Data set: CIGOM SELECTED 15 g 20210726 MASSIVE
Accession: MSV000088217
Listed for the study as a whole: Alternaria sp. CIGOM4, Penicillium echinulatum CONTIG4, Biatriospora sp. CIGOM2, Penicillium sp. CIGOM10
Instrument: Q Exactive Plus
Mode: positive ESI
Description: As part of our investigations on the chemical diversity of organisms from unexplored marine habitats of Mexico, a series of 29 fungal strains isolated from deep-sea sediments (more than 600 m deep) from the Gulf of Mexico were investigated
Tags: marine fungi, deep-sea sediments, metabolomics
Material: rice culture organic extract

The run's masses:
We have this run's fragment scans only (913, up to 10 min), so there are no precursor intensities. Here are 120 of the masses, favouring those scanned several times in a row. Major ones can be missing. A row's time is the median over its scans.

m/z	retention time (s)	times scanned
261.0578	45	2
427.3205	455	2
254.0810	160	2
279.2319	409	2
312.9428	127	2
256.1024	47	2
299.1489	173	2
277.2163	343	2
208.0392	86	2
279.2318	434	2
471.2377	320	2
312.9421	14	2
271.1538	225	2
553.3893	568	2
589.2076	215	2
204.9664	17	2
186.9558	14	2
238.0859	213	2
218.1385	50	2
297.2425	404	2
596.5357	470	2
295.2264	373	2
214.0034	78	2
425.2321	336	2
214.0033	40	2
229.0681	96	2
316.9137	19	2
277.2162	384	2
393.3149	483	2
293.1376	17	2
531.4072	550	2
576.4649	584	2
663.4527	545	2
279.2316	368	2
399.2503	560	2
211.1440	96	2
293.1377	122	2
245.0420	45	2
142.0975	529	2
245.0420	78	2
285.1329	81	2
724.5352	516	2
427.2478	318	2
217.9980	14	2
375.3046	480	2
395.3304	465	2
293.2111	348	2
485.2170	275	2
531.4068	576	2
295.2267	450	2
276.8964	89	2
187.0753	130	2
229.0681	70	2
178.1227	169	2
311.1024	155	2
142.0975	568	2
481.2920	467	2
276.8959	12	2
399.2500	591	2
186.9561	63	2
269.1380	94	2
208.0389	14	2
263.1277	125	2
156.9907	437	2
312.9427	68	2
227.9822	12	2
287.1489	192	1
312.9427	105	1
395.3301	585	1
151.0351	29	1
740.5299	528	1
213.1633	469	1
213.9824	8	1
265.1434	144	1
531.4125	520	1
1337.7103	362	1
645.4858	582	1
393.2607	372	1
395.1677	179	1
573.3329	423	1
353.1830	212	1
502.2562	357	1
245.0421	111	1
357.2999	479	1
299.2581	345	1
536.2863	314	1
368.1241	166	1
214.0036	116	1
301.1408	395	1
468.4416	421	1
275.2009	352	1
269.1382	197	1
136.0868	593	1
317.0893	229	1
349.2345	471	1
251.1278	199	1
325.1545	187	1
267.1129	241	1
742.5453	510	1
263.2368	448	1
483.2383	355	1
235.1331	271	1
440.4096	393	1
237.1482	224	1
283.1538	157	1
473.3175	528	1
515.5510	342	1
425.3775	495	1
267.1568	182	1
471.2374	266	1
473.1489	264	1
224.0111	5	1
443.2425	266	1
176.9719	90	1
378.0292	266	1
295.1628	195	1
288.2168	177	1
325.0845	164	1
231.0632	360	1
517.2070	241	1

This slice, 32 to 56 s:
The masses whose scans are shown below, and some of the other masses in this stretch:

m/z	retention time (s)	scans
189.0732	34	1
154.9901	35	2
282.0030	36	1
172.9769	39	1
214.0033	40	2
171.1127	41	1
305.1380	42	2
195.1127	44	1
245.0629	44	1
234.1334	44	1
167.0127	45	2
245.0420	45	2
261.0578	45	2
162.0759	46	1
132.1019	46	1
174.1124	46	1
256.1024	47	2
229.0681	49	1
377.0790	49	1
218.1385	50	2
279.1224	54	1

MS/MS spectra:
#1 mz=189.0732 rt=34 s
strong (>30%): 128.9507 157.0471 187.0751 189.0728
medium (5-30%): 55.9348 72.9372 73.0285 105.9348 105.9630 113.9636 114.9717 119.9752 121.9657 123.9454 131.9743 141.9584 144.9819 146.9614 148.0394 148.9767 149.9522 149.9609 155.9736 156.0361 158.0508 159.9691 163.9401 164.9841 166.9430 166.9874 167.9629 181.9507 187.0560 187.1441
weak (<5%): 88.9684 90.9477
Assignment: Neutral losses: CH4O to 157.0471.

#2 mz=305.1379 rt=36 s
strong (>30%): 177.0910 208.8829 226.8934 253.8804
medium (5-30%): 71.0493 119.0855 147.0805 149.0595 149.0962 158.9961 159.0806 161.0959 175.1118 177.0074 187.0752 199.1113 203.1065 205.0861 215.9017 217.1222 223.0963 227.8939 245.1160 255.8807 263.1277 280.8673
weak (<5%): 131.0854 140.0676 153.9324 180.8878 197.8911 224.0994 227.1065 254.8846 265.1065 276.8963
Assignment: The ion is C17H21O5+. Much of the strong signal is not assigned to this ion.

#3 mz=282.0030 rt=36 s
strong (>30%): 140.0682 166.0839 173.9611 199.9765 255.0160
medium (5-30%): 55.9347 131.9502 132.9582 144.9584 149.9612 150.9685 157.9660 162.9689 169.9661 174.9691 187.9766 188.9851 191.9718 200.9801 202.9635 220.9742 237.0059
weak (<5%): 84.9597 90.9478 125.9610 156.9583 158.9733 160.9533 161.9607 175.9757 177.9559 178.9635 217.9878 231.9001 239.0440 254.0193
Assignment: Likely inorganic or metal-containing ion.

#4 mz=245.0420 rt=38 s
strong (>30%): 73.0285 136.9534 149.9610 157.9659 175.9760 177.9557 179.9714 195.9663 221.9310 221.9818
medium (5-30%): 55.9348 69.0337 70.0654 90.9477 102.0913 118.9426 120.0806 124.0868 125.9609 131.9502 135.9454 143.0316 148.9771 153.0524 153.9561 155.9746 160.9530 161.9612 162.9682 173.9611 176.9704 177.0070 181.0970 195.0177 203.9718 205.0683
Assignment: Low-mass fragments fit 124.0868 C6H10N3+, 73.0285 C3H5O2+, 70.0654 C4H8N+, 69.0337 C4H5O+. Possible markers: 70.0654 (proline immonium).

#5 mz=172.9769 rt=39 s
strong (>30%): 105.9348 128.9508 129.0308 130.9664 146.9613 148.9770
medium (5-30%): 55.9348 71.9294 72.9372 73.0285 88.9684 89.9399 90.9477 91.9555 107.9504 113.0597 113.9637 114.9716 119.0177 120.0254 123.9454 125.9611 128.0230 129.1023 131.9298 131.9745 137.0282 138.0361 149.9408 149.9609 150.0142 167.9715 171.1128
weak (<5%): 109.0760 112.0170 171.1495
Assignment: Likely inorganic or metal-containing ion.

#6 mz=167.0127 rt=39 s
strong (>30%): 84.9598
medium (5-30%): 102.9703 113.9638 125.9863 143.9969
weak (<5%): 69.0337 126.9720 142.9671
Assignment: Likely inorganic or metal-containing ion.

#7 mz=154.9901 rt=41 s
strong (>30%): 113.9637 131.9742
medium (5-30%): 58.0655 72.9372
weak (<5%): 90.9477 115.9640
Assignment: Likely inorganic or metal-containing ion.

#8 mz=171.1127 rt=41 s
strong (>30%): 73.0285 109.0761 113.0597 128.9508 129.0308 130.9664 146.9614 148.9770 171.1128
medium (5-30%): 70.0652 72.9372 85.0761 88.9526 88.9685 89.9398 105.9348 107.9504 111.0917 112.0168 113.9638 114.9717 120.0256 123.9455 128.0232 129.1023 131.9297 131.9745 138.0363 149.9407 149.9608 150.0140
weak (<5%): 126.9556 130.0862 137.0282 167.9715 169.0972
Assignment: Tentative composition C8H15N2O2+. Much of the strong signal is not assigned to this ion.

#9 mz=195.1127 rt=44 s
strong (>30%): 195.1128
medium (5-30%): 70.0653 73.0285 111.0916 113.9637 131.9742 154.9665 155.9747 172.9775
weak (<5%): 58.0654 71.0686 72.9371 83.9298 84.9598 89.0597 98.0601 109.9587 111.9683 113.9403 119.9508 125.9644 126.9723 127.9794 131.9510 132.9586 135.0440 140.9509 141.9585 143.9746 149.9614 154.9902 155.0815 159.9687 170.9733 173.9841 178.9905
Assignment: Tentative composition C10H15N2O2+.

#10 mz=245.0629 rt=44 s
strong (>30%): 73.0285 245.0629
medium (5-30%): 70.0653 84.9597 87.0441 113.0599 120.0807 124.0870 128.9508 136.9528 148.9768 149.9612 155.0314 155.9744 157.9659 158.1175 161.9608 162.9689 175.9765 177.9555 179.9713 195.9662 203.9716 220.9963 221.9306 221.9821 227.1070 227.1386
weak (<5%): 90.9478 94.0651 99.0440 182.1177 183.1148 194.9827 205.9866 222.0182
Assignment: Low-mass fragments fit 113.0599 C6H9O2+, 87.0441 C4H7O2+, 73.0285 C3H5O2+, 70.0653 C4H8N+.

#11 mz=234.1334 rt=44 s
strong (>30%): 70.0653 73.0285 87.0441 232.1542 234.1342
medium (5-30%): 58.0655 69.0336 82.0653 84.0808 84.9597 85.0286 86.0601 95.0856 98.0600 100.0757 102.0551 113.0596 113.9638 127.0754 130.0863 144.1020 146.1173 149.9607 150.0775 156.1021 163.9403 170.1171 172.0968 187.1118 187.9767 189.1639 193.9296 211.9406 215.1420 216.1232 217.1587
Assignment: C10H20NO5+; most likely C10H19NO5 as [M+H]+. No structure assigned.
Annotated peaks:
234.1342: C10H20NO5+ (precursor)
216.1232: C10H18NO4+ (loss of H2O)
172.0968: C8H14NO3+ (loss of C2H6O2)
170.1171: C9H16NO2+ (loss of CH2O2 + H2O)
156.1021: C8H14NO2+ (loss of C2H6O3)
146.1173: C7H16NO2+ (loss of C3H4O3)
144.1020: C7H14NO2+ (loss of C3H6O3)
130.0863: C6H12NO2+
127.0754: C7H11O2+
113.0596: C6H9O2+
102.0551: C4H8NO2+
100.0757: C5H10NO+
98.0600: C5H8NO+
95.0856: C7H11+
87.0441: C4H7O2+
86.0601: C4H8NO+
85.0286: C4H5O2+
84.0808: C5H10N+
82.0653: C5H8N+
73.0285: C3H5O2+
70.0653: C4H8N+
69.0336: C4H5O+
58.0655: C3H8N+

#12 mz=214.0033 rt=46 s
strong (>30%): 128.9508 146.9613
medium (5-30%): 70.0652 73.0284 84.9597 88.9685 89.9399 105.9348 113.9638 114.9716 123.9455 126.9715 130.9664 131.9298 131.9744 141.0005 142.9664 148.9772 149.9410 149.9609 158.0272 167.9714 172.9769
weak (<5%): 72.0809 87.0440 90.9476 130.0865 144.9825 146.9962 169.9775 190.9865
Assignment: Likely inorganic or metal-containing ion.

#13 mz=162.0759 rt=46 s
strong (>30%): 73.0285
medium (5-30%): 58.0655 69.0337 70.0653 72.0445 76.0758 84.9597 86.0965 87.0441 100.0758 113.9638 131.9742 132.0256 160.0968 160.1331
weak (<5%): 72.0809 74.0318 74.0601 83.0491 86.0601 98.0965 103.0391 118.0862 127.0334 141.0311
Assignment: The ion is C6H12NO4+.
Annotated peaks:
103.0391: C4H7O3+ (loss of C2H5NO)
100.0758: C5H10NO+ (loss of CH2O3)
87.0441: C4H7O2+ (loss of C2H5NO2)
76.0758: C3H10NO+ (loss of C3H2O3)
74.0601: C3H8NO+ (loss of C3H4O3)
73.0285: C3H5O2+ (loss of C3H7NO2)
72.0809: C4H10N+ (loss of C2H2O4)
72.0445: C3H6NO+ (loss of C3H6O3)
70.0653: C4H8N+ (loss of C2H4O4)
69.0337: C4H5O+ (loss of C2H7NO3)
58.0655: C3H8N+

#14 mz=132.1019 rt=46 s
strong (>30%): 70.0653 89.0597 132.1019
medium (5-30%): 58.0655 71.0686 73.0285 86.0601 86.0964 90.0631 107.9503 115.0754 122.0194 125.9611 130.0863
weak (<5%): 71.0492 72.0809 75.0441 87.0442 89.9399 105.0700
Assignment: The ion is C6H14NO2+.
Annotated peaks:
132.1019: C6H14NO2+ (precursor)
115.0754: C6H11O2+ (loss of NH3)
89.0597: C4H9O2+ (loss of C2H5N)
86.0964: C5H12N+ (loss of CH2O2)
86.0601: C4H8NO+ (loss of C2H6O)
75.0441: C3H7O2+ (loss of C3H7N)
73.0285: C3H5O2+ (loss of C3H9N)
70.0653: C4H8N+ (loss of C2H6O2)
58.0655: C3H8N+ (loss of C3H6O2)

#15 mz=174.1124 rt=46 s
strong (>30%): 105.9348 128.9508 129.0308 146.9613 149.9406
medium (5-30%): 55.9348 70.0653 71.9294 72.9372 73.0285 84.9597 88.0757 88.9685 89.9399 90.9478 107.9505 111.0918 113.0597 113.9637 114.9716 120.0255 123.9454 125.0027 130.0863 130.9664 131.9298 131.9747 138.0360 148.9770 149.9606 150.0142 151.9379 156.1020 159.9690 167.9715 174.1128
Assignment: The ion is C8H16NO3+. May be an in-source fragment. Much of the strong signal is not assigned to this ion.

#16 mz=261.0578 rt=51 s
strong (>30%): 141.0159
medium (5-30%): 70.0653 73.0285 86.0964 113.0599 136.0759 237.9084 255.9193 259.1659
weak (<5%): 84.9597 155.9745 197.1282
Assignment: Low-mass fragments fit 73.0285 C3H5O2+, 70.0653 C4H8N+.

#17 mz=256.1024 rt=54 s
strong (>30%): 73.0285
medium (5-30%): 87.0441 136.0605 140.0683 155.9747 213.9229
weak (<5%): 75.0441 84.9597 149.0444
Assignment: The ion is C8H18NO8+.
Annotated peaks:
149.0444: C5H9O5+
87.0441: C4H7O2+
75.0441: C3H7O2+
73.0285: C3H5O2+

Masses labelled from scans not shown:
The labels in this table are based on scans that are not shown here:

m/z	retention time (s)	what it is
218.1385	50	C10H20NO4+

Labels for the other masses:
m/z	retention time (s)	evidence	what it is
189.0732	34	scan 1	unlabelled
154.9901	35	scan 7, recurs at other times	probably an inorganic or metal-containing ion (perhaps background, or a peak's tail)
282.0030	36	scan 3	probably an inorganic or metal-containing ion
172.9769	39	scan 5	probably an inorganic or metal-containing ion
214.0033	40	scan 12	probably an inorganic or metal-containing ion
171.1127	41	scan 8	tentatively C8H15N2O2+ (the spectrum may be mixed)
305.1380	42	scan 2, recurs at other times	probably C17H21O5+ (the spectrum may be mixed) (perhaps background, or a peak's tail)
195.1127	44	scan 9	tentatively C10H15N2O2+
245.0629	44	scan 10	unlabelled
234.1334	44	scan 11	probably C10H19NO5 [M+H]+
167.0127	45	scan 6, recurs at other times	probably an inorganic or metal-containing ion (perhaps background, or a peak's tail)
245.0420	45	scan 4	unlabelled
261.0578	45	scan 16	unlabelled
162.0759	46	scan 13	C6H12NO4+
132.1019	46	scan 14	C6H14NO2+
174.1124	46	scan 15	probably C8H16NO3+ (the spectrum may be mixed)
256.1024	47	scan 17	C8H18NO8+
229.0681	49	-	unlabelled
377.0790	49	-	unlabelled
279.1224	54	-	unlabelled